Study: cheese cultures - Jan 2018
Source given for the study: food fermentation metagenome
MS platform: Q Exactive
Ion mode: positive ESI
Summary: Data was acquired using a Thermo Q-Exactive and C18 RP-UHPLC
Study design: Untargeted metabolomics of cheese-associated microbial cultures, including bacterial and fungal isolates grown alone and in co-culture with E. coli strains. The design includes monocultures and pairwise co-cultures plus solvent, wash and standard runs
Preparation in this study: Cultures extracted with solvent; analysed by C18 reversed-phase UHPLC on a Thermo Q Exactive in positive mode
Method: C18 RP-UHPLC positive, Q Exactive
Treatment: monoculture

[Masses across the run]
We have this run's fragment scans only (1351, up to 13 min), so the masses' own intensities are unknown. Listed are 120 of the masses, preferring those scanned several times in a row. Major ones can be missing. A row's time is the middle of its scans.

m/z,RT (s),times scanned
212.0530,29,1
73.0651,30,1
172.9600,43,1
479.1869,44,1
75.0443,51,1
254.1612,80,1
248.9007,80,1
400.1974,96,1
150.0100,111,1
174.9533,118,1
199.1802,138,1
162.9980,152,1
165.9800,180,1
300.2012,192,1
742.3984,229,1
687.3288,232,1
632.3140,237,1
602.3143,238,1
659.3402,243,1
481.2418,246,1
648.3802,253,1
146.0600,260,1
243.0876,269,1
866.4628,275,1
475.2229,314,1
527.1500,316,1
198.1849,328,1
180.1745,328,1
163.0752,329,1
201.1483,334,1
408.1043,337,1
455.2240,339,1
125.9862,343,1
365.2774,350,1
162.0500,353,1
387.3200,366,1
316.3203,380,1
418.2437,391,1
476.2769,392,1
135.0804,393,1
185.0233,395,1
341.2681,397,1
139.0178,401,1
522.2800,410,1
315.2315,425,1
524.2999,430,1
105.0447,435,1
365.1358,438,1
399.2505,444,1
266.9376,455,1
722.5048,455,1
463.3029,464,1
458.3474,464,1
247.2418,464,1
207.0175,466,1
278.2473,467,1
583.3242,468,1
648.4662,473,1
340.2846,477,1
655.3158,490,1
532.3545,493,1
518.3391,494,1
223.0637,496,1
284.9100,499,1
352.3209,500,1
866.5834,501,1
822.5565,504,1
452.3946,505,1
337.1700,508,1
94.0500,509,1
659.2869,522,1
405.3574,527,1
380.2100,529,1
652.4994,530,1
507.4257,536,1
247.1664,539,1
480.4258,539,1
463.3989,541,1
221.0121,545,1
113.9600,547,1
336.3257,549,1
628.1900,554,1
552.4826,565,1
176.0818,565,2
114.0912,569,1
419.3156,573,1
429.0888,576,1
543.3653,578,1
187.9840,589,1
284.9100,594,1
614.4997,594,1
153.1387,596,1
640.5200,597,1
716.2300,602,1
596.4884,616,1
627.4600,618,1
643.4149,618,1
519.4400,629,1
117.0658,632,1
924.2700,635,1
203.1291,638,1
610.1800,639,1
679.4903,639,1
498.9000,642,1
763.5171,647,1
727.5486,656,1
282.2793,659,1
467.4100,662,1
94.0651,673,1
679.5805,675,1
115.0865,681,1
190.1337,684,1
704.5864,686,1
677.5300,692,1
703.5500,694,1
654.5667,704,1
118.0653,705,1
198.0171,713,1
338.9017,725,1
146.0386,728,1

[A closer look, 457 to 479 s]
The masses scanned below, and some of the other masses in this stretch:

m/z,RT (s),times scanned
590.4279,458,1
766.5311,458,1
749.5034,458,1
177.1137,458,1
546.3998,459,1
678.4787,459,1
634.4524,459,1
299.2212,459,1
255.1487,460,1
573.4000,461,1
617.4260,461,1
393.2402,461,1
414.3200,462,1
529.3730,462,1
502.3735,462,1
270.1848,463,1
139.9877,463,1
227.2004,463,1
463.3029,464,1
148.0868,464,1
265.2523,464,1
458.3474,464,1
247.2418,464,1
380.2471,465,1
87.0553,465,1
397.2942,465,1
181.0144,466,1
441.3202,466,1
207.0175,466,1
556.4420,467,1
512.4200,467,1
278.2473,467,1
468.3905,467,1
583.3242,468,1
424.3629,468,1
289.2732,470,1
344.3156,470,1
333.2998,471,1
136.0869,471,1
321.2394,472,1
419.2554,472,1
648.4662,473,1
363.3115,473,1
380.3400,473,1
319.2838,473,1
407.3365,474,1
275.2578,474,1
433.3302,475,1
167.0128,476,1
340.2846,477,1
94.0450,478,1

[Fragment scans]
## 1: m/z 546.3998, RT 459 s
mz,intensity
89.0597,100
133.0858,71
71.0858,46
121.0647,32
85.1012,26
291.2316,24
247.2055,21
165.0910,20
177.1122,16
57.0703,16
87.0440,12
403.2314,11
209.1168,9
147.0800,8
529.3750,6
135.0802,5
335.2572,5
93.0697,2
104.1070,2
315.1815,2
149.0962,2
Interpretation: [M+NH4]+ of C29H52O8; a weak lead is CCCCCCCCCc1ccc(OCCOCCOCCOCCOCCOCCOCCO)cc1 or something close to it. Confidence 0.52.
Peak formulas, by exact mass:
57.0703 = C4H9+
71.0858 = C5H11+
85.1012 = C6H13+
87.0440 = C4H7O2+
121.0647 = C8H9O+
135.0802 = C9H11O+
147.0800 = C10H11O+
165.0910 = C10H13O2+
209.1168 = C12H17O3+
247.2055 = C17H27O+
291.2316 = C19H31O2+
403.2314 = C20H35O8+
529.3750 = C29H53O8+
Structure candidates for C29H52O8 [M+NH4]+, most likely first:
CCCCCCCCCc1ccc(OCCOCCOCCOCCOCCOCCOCCO)cc1 0.22
CCCCCCC(C)(C)c1ccc(OCCOCCOCCOCCOCCOCCOCCO)cc1 0.18
none of these 0.60

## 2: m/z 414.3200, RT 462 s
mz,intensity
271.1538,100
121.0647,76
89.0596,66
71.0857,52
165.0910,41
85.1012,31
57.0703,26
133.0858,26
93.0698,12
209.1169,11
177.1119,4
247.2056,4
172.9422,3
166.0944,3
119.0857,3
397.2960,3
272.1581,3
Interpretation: [M+NH4]+ of C23H40O5; a weak lead is nonoxynol 4, CCCCCCCCCc1ccc(OCCOCCOCCOCCO)cc1 or something close to it. Confidence 0.51.
Peak formulas, by exact mass:
57.0703 = C4H9+
71.0857 = C5H11+
85.1012 = C6H13+
93.0698 = C7H9+
121.0647 = C8H9O+
165.0910 = C10H13O2+
209.1169 = C12H17O3+
271.1538 = C14H23O5+

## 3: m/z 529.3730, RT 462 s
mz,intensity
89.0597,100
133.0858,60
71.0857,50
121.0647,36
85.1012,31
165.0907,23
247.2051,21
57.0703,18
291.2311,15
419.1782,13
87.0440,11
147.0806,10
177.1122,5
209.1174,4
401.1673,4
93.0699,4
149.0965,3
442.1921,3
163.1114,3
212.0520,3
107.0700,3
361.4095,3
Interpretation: Elutes with scan 1, and together they fit one molecule, C29H52O8, as [M+NH4]+ there and [M+H]+ here. That would make the ion C29H53O8+.
Peak formulas, by exact mass:
57.0703 = C4H9+
71.0857 = C5H11+
85.1012 = C6H13+
87.0440 = C4H7O2+
93.0699 = C7H9+
121.0647 = C8H9O+
147.0806 = C10H11O+
165.0907 = C10H13O2+
209.1174 = C12H17O3+
247.2051 = C17H27O+
291.2311 = C19H31O2+
Structure candidates for C29H52O8 [M+H]+, most likely first:
CCCCCCCCCc1ccc(OCCOCCOCCOCCOCCOCCOCCO)cc1 0.43
CCCCCCC(C)(C)c1ccc(OCCOCCOCCOCCOCCOCCOCCO)cc1 0.05
CCCCCCCCCc1ccccc1OCCOCCOCCOCCOCCOCCOCCO 0.03
none of these 0.49

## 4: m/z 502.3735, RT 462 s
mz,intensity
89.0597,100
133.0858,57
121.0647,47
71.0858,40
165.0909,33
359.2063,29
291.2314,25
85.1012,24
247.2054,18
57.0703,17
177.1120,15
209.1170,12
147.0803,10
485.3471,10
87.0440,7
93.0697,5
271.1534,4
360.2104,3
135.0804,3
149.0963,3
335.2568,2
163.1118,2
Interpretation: C27H52NO7+; most likely C27H48O7 as [M+NH4]+. No structure assigned. Confidence 0.99. Class: Benzene and substituted derivatives.
Peak formulas, by exact mass:
57.0703 = C4H9+
71.0858 = C5H11+
85.1012 = C6H13+
87.0440 = C4H7O2+
93.0697 = C7H9+
121.0647 = C8H9O+
147.0803 = C10H11O+
165.0909 = C10H13O2+
209.1170 = C12H17O3+
247.2054 = C17H27O+
359.2063 = C18H31O7+
485.3471 = C27H49O7+
Structure candidates for C27H48O7 [M+NH4]+, most likely first:
CCCCCCC(C)(C)c1ccc(OCCOCCOCCOCCOCCOCCO)cc1 0.21
CCCCCCCCCc1ccc(OCCOCCOCCOCCOCCOCCO)cc1 0.14
none of these 0.65

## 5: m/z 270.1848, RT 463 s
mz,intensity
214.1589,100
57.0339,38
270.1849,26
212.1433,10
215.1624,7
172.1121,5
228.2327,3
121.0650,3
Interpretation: C18H24NO+; most likely C18H23NO as [M+H]+. No structure assigned. Confidence 0.96.
Peak formulas, by exact mass:
57.0339 = C3H5O+
172.1121 = C12H14N+
212.1433 = C15H18N+
214.1589 = C15H20N+
270.1849 = C18H24NO+ (precursor)

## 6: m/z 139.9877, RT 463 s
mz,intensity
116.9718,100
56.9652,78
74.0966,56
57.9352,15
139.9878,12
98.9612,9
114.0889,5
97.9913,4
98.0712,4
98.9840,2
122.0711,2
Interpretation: Reads as inorganic or metal-containing ion. Confidence 0.80.

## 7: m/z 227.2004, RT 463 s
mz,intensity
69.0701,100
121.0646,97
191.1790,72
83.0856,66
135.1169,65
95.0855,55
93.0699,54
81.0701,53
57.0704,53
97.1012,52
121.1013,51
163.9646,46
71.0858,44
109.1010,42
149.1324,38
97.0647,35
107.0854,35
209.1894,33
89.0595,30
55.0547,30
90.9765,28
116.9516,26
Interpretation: Composition C14H27O2+; not identified further. Confidence 1.00. Class: Fatty Acyls.
Peak formulas, by exact mass:
55.0547 = C4H7+
57.0704 = C4H9+
69.0701 = C5H9+
71.0858 = C5H11+
81.0701 = C6H9+
83.0856 = C6H11+
93.0699 = C7H9+
95.0855 = C7H11+
97.0647 = C6H9O+
97.1012 = C7H13+
107.0854 = C8H11+
109.1010 = C8H13+
121.1013 = C9H13+
149.1324 = C11H17+
191.1790 = C14H23+
209.1894 = C14H25O+

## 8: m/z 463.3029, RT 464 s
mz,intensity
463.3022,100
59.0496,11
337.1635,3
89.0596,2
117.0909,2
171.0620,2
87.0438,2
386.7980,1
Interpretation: [M+Na]+ of C25H44O6; a weak lead is CCCCCCCCCc1ccc(OCCOCCOCCOCCOCCO)cc1 or something close to it. This ion alone may not settle the call. Confidence 0.52.
Peak formulas, by exact mass:
59.0496 = C3H7O+
87.0438 = C4H7O2+
117.0909 = C6H13O2+
171.0620 = C6H12NaO4+
337.1635 = C16H26NaO6+
463.3022 = C25H44NaO6+ (precursor)

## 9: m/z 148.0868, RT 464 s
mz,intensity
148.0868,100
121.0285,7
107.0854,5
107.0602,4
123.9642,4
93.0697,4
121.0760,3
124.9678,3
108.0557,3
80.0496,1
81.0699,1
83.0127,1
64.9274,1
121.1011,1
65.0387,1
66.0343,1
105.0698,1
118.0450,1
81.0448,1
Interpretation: Composition C8H10N3+; not identified further. This scan alone may not settle the call.

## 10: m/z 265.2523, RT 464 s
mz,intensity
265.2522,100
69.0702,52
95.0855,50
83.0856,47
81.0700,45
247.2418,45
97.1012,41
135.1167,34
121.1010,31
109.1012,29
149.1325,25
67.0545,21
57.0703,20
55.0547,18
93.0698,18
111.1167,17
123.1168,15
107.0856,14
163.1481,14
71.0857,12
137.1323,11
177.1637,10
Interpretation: Composition C18H33O+; not identified further. Confidence 1.00. Class: Fatty Acyls.
Peak formulas, by exact mass:
55.0547 = C4H7+
57.0703 = C4H9+
67.0545 = C5H7+
69.0702 = C5H9+
71.0857 = C5H11+
81.0700 = C6H9+
83.0856 = C6H11+
93.0698 = C7H9+
95.0855 = C7H11+
97.1012 = C7H13+
107.0856 = C8H11+
109.1012 = C8H13+
111.1167 = C8H15+
121.1010 = C9H13+
123.1168 = C9H15+
135.1167 = C10H15+
137.1323 = C10H17+
149.1325 = C11H17+
163.1481 = C12H19+
177.1637 = C13H21+
247.2418 = C18H31+
265.2522 = C18H33O+ (precursor)

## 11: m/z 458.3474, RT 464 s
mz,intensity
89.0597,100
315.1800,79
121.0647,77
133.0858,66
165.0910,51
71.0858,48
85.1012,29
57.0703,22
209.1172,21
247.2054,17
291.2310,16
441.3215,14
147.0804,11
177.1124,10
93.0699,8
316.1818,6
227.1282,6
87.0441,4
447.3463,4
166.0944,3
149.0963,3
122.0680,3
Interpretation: Appears at about the same time as scan 8, and together they fit one molecule, C25H44O6, as [M+Na]+ there and [M+NH4]+ here. So this ion is probably C25H48NO6+.
Peak formulas, by exact mass:
57.0703 = C4H9+
71.0858 = C5H11+
85.1012 = C6H13+
87.0441 = C4H7O2+
93.0699 = C7H9+
121.0647 = C8H9O+
147.0804 = C10H11O+
165.0910 = C10H13O2+
209.1172 = C12H17O3+
227.1282 = C12H19O4+
247.2054 = C17H27O+
315.1800 = C16H27O6+
441.3215 = C25H45O6+
Structure candidates for C25H44O6 [M+NH4]+, most likely first:
CCCCCCC(C)(C)c1ccc(OCCOCCOCCOCCOCCO)cc1 0.28
CCCCCCCCCc1ccc(OCCOCCOCCOCCOCCO)cc1 0.14
none of these 0.58

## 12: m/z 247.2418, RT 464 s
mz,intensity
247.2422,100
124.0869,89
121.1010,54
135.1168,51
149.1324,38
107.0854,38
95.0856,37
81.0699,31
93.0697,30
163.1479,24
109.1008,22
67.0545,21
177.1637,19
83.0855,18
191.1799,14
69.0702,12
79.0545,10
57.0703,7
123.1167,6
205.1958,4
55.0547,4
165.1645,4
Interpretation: Composition C18H31+; not identified further. Confidence 1.00.
Peak formulas, by exact mass:
55.0547 = C4H7+
57.0703 = C4H9+
67.0545 = C5H7+
69.0702 = C5H9+
79.0545 = C6H7+
81.0699 = C6H9+
83.0855 = C6H11+
93.0697 = C7H9+
95.0856 = C7H11+
107.0854 = C8H11+
109.1008 = C8H13+
121.1010 = C9H13+
123.1167 = C9H15+
135.1168 = C10H15+
149.1324 = C11H17+
163.1479 = C12H19+
165.1645 = C12H21+
177.1637 = C13H21+
191.1799 = C14H23+
205.1958 = C15H25+
247.2422 = C18H31+ (precursor)

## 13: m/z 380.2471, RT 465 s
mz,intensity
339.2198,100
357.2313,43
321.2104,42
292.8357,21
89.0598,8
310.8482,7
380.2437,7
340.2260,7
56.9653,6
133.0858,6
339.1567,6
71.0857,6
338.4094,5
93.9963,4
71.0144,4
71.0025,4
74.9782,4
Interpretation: By mass alone: 133.0858 C6H13O3+, 89.0598 C4H9O2+, 71.0857 C5H11+. No formula scored well. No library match.

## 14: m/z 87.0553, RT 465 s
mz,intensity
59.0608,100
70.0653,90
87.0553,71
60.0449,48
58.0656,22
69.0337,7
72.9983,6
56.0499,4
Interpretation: C3H7N2O+; most likely C3H6N2O as [M+H]+. No structure assigned. Confidence 0.95.
Peak formulas, by exact mass:
59.0608 = C2H7N2+
60.0449 = C2H6NO+
87.0553 = C3H7N2O+ (precursor)
Structure candidates for C3H6N2O [M+H]+, most likely first:
N-methanimidoyl-N-methylformamide, CN(C=N)C=O 0.31
3-aminoazetidin-2-one, NC1CNC1=O 0.07
N-(methyliminomethyl)formamide, CN=CNC=O 0.05
none of these 0.57

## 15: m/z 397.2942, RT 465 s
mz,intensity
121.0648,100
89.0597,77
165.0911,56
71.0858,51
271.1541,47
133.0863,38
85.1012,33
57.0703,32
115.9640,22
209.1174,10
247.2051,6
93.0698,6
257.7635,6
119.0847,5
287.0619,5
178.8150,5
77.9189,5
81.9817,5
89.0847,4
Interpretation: Elutes with scan 2, and the two masses fit one molecule, C23H40O5, as [M+NH4]+ there and [M+H]+ here. That would make the ion C23H41O5+.
Peak formulas, by exact mass:
57.0703 = C4H9+
71.0858 = C5H11+
85.1012 = C6H13+
93.0698 = C7H9+
119.0847 = C9H11+
121.0648 = C8H9O+
165.0911 = C10H13O2+
209.1174 = C12H17O3+
247.2051 = C17H27O+
271.1541 = C14H23O5+
Structure candidates for C23H40O5 [M+H]+, most likely first:
CCCCCCC(C)(C)c1ccc(OCCOCCOCCOCCO)cc1 0.08
nonoxynol 4, CCCCCCCCCc1ccc(OCCOCCOCCOCCO)cc1 0.07
none of these 0.85

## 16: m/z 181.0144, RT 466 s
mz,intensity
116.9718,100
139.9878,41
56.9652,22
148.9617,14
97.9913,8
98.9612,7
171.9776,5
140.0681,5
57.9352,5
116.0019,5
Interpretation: Reads as inorganic or metal-containing ion. Confidence 0.80.

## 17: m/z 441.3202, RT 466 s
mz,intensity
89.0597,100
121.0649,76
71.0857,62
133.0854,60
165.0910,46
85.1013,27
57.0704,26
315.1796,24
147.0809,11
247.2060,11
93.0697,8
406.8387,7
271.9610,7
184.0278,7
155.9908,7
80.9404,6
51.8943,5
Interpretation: Comes out with scan 8, and together they fit one molecule, C25H44O6, as [M+Na]+ there and [M+H]+ here. [M+H]+ of C25H44O6; a weak lead is CCCCCCCCCc1ccc(OCCOCCOCCOCCOCCO)cc1 or something close to it. Confidence 0.52.
Peak formulas, by exact mass:
57.0704 = C4H9+
71.0857 = C5H11+
85.1013 = C6H13+
93.0697 = C7H9+
121.0649 = C8H9O+
147.0809 = C10H11O+
165.0910 = C10H13O2+
247.2060 = C17H27O+
315.1796 = C16H27O6+
Structure candidates for C25H44O6 [M+H]+, most likely first:
CCCCCCCCCc1ccc(OCCOCCOCCOCCOCCO)cc1 0.28
CCCCCCC(C)(C)c1ccc(OCCOCCOCCOCCOCCO)cc1 0.14
none of these 0.58

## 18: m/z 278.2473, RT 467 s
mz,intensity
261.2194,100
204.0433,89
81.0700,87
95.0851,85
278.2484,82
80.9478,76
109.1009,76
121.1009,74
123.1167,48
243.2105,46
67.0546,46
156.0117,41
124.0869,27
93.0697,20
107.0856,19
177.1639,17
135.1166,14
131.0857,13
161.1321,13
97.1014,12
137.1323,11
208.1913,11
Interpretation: Composition C18H32NO+; not identified further. Confidence 0.98.
Peak formulas, by exact mass:
67.0546 = C5H7+
81.0700 = C6H9+
93.0697 = C7H9+
95.0851 = C7H11+
97.1014 = C7H13+
107.0856 = C8H11+
109.1009 = C8H13+
121.1009 = C9H13+
123.1167 = C9H15+
131.0857 = C10H11+
135.1166 = C10H15+
137.1323 = C10H17+
161.1321 = C12H17+
177.1639 = C13H21+
243.2105 = C18H27+
278.2484 = C18H32NO+ (precursor)

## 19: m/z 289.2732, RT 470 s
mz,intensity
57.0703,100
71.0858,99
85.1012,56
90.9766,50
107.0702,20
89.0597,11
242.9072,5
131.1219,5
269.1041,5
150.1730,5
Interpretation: C17H37O3+; most likely C17H36O3 as [M+H]+. No structure assigned. Confidence 0.99.
Peak formulas, by exact mass:
57.0703 = C4H9+
71.0858 = C5H11+
85.1012 = C6H13+
107.0702 = C4H11O3+
Structure candidates for C17H36O3 [M+H]+, most likely first:
2-(2-tridecoxyethoxy)ethanol, CCCCCCCCCCCCCOCCOCCO 0.28
2-[2-(11-methyldodecoxy)ethoxy]ethanol, CC(C)CCCCCCCCCCOCCOCCO 0.06
CCC(C)CCCCCCCCCOCCOCCO (in silico) 0.03
none of these 0.63

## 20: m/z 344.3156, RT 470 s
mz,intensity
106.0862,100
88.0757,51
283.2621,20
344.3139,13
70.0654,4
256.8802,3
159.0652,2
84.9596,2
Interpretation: Likely N,N-bis(2-hydroxyethyl)hexadecanamide, CCCCCCCCCCCCCCCC(=O)N(CCO)CCO or a close isomer (C20H41NO3, [M+H]+). Confidence 0.77. Class: Fatty Acyls.
Peak formulas, by exact mass:
88.0757 = C4H10NO+
106.0862 = C4H12NO2+
283.2621 = C18H35O2+
344.3139 = C20H42NO3+ (precursor)

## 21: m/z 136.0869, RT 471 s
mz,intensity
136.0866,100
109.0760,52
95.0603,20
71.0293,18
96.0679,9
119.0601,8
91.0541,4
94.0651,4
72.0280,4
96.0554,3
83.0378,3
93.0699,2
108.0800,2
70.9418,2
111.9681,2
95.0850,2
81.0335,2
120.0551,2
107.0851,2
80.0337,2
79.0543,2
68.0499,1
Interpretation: Composition C7H10N3+; not identified further. Confidence 1.00.
Peak formulas, by exact mass:
94.0651 = C6H8N+
95.0603 = C5H7N2+
96.0554 = C4H6N3+
109.0760 = C6H9N2+
119.0601 = C7H7N2+
136.0866 = C7H10N3+ (precursor)

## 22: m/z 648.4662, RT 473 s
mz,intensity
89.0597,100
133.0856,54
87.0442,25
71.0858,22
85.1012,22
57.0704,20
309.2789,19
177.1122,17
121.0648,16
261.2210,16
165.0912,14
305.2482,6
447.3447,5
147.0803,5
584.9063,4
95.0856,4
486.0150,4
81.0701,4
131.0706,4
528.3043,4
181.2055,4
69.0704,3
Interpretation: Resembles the [M+NH4]+ spectrum of Nonoxynol-9 (CCCCCCCCCc1ccc(OCCOCCOCCOCCOCCOCCOCCOCCOCCO)cc1, m/z 634.4525); the precursor differs by +CH2. Ion C34H66NO10+, neutral C34H62O10. Suggests one more CH2 (methylated form or homolog). Treat the relationship as a lead only.
Peak formulas, by exact mass:
57.0704 = C4H9+
71.0858 = C5H11+
85.1012 = C6H13+
87.0442 = C4H7O2+
121.0648 = C8H9O+
131.0706 = C6H11O3+
147.0803 = C10H11O+
165.0912 = C10H13O2+
261.2210 = C18H29O+
305.2482 = C20H33O2+

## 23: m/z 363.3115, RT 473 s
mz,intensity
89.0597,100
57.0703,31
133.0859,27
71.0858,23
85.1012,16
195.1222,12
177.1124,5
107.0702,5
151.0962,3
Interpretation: [M+H]+, C20H42O5, CCCCCCCCCCCCOCCOCCOCCOCCO, 3,6,9,12-Tetraoxatetracosan-1-ol [level 2] Chain, branch and double-bond positions are not determined.
Peak formulas, by exact mass:
57.0703 = C4H9+
71.0858 = C5H11+
85.1012 = C6H13+
107.0702 = C4H11O3+
151.0962 = C6H15O4+
195.1222 = C8H19O5+

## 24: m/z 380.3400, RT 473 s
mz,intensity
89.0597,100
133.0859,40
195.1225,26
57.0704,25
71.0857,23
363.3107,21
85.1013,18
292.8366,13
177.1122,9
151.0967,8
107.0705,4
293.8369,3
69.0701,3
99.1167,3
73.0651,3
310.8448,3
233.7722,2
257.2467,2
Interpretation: By mass alone: 133.0859 C6H13O3+, 89.0597 C4H9O2+, 85.1013 C6H13+, 71.0857 C5H11+, 57.0704 C4H9+. Commonly read as 133.0859 (polyethylene glycol unit), 89.0597 (polyethylene glycol unit), though other structures fit. No formula scored well. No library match.

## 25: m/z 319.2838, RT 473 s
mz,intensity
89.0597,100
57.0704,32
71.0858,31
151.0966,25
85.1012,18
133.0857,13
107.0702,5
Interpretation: Level 2: Triethylene Glycol Monododecyl Ether | C18H38O4 | [M+H]+ | CCCCCCCCCCCCOCCOCCOCCO Chain, branch and double-bond positions are not determined.
Peak formulas, by exact mass:
57.0704 = C4H9+
71.0858 = C5H11+
85.1012 = C6H13+
107.0702 = C4H11O3+
151.0966 = C6H15O4+

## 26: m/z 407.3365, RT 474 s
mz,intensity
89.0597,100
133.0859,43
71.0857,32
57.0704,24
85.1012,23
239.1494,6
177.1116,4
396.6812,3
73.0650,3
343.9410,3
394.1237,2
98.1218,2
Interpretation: [M+H]+ of Laureth-5 (C22H46O6); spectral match. CCCCCCCCCCCCOCCOCCOCCOCCOCCO Chain isomers are possible. Class: Organooxygen compounds.
Peak formulas, by exact mass:
57.0704 = C4H9+
71.0857 = C5H11+
73.0650 = C4H9O+
85.1012 = C6H13+
239.1494 = C10H23O6+

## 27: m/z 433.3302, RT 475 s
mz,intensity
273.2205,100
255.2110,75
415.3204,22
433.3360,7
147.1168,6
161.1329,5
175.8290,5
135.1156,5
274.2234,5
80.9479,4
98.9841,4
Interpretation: Composition C27H45O4+; not identified further. Confidence 1.00.
Peak formulas, by exact mass:
147.1168 = C11H15+
161.1329 = C12H17+
255.2110 = C19H27+
273.2205 = C19H29O+
415.3204 = C27H43O3+
433.3360 = C27H45O4+ (precursor)

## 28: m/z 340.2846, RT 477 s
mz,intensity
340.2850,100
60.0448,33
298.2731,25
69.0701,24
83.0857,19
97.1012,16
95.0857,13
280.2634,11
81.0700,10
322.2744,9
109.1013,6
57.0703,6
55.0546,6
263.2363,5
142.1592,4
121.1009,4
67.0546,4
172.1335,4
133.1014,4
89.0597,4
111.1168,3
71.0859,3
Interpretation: C20H38NO3+; most likely C20H37NO3 as [M+H]+. No structure assigned. Confidence 0.79. Class: Fatty Acyls.
Peak formulas, by exact mass:
55.0546 = C4H7+
57.0703 = C4H9+
60.0448 = C2H6NO+
67.0546 = C5H7+
69.0701 = C5H9+
71.0859 = C5H11+
81.0700 = C6H9+
83.0857 = C6H11+
95.0857 = C7H11+
97.1012 = C7H13+
109.1013 = C8H13+
111.1168 = C8H15+
121.1009 = C9H13+
133.1014 = C10H13+
142.1592 = C9H20N+
172.1335 = C9H18NO2+
263.2363 = C18H31O+
280.2634 = C18H34NO+
298.2731 = C18H36NO2+
322.2744 = C20H36NO2+
340.2850 = C20H38NO3+ (precursor)

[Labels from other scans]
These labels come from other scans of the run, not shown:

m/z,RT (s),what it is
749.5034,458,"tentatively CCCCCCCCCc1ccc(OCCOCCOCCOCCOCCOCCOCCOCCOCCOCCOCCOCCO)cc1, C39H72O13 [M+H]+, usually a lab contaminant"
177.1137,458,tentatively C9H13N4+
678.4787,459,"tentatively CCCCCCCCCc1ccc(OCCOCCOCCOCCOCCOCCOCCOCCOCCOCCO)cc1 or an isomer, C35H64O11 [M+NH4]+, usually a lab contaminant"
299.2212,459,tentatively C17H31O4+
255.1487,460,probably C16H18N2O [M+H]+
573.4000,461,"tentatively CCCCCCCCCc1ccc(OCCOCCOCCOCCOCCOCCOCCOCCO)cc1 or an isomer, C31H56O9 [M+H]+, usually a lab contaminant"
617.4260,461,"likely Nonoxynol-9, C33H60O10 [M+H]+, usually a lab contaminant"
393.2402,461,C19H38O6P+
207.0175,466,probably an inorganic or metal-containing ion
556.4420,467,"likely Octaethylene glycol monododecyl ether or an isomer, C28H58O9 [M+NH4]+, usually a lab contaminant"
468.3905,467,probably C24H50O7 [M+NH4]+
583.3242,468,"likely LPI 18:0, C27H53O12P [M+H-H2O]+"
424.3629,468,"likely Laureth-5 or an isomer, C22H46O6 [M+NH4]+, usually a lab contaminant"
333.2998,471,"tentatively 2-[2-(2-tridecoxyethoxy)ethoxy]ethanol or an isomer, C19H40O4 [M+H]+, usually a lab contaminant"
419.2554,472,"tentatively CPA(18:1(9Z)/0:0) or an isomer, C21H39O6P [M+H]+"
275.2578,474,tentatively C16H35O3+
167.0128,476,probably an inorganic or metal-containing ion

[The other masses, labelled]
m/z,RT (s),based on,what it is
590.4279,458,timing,"probably [M+NH4]+ of the molecule that gives 573.4000 (tentatively CCCCCCCCCc1ccc(OCCOCCOCCOCCOCCOCCOCCOCCO)cc1 or an isomer), usually a lab contaminant"
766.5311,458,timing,"probably [M+NH4]+ of the molecule that gives 749.5034 (C39H72O13), usually a lab contaminant"
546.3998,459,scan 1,"tentatively CCCCCCCCCc1ccc(OCCOCCOCCOCCOCCOCCOCCO)cc1 or an isomer, C29H52O8 [M+NH4]+, usually a lab contaminant"
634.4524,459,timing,"probably [M+NH4]+ of the molecule that gives 617.4260 (likely Nonoxynol-9), usually a lab contaminant"
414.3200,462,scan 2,"tentatively nonoxynol 4 or an isomer, C23H40O5 [M+NH4]+, usually a lab contaminant"
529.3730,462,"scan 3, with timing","probably [M+H]+ of the molecule that gives 546.3998 (tentatively CCCCCCCCCc1ccc(OCCOCCOCCOCCOCCOCCOCCO)cc1 or an isomer), usually a lab contaminant"
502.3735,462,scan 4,"probably C27H48O7 [M+NH4]+, in a PEG-type series, so probably a contaminant"
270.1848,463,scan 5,probably C18H23NO [M+H]+
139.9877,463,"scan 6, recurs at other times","probably an inorganic or metal-containing ion (perhaps background, or a peak's tail)"
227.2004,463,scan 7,C14H27O2+
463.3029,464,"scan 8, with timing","probably [M+Na]+ of the molecule that gives 441.3202 (tentatively CCCCCCCCCc1ccc(OCCOCCOCCOCCOCCO)cc1 or an isomer), usually a lab contaminant"
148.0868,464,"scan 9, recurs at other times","probably C8H10N3+ (perhaps background, or a peak's tail)"
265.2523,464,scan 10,C18H33O+
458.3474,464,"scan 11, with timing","probably [M+NH4]+ of the molecule that gives 441.3202 (tentatively CCCCCCCCCc1ccc(OCCOCCOCCOCCOCCO)cc1 or an isomer), usually a lab contaminant"
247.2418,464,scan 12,C18H31+
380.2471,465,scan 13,unassigned
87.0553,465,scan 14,probably C3H6N2O [M+H]+
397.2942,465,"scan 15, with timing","probably [M+H]+ of the molecule that gives 414.3200 (tentatively nonoxynol 4 or an isomer), usually a lab contaminant"
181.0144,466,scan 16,probably an inorganic or metal-containing ion
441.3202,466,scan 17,"tentatively CCCCCCCCCc1ccc(OCCOCCOCCOCCOCCO)cc1 or an isomer, C25H44O6 [M+H]+, usually a lab contaminant"
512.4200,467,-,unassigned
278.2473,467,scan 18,C18H32NO+
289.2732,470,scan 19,probably C17H36O3 [M+H]+
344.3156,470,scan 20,"likely N,N-bis(2-hydroxyethyl)hexadecanamide or an isomer, C20H41NO3 [M+H]+, usually a lab contaminant"
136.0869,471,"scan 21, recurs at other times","C7H10N3+ (perhaps background, or a peak's tail)"
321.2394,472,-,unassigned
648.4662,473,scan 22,probably C34H62O10 [M+NH4]+
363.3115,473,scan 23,"putatively 3,6,9,12-Tetraoxatetracosan-1-ol or an isomer, C20H42O5 [M+H]+, usually a lab contaminant"
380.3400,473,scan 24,unassigned
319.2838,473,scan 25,"putatively Triethylene Glycol Monododecyl Ether or an isomer, C18H38O4 [M+H]+, usually a lab contaminant"
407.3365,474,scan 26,"putatively Laureth-5 or an isomer, C22H46O6 [M+H]+, usually a lab contaminant"
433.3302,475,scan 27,C27H45O4+
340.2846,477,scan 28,probably C20H37NO3 [M+H]+
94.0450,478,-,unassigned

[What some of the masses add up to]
- At 458 s, 2 masses probably come from one molecule, tentatively CCCCCCCCCc1ccc(OCCOCCOCCOCCOCCOCCOCCOCCOCCOCCOCCOCCO)cc1 (C39H72O13), usually a lab contaminant: 749.5034 [M+H]+ and 766.5311 [M+NH4]+.
- At 459 s, 2 masses probably come from one molecule, tentatively CCCCCCCCCc1ccc(OCCOCCOCCOCCOCCOCCOCCO)cc1 or an isomer (C29H52O8), usually a lab contaminant: 546.3998 [M+NH4]+ and 529.3730 [M+H]+.
- At 461 s, 2 masses probably come from one molecule, tentatively CCCCCCCCCc1ccc(OCCOCCOCCOCCOCCOCCOCCOCCO)cc1 or an isomer (C31H56O9), usually a lab contaminant: 573.4000 [M+H]+ and 590.4279 [M+NH4]+.
- At 461 s, 2 masses probably come from one molecule, likely Nonoxynol-9 (C33H60O10), usually a lab contaminant: 617.4260 [M+H]+ and 634.4524 [M+NH4]+.
- At 462 s, 2 masses probably come from one molecule, tentatively nonoxynol 4 or an isomer (C23H40O5), usually a lab contaminant: 414.3200 [M+NH4]+ and 397.2942 [M+H]+.
- At 466 s, 3 masses probably come from one molecule, tentatively CCCCCCCCCc1ccc(OCCOCCOCCOCCOCCO)cc1 or an isomer (C25H44O6), usually a lab contaminant: 441.3202 [M+H]+, 463.3029 [M+Na]+ and 458.3474 [M+NH4]+.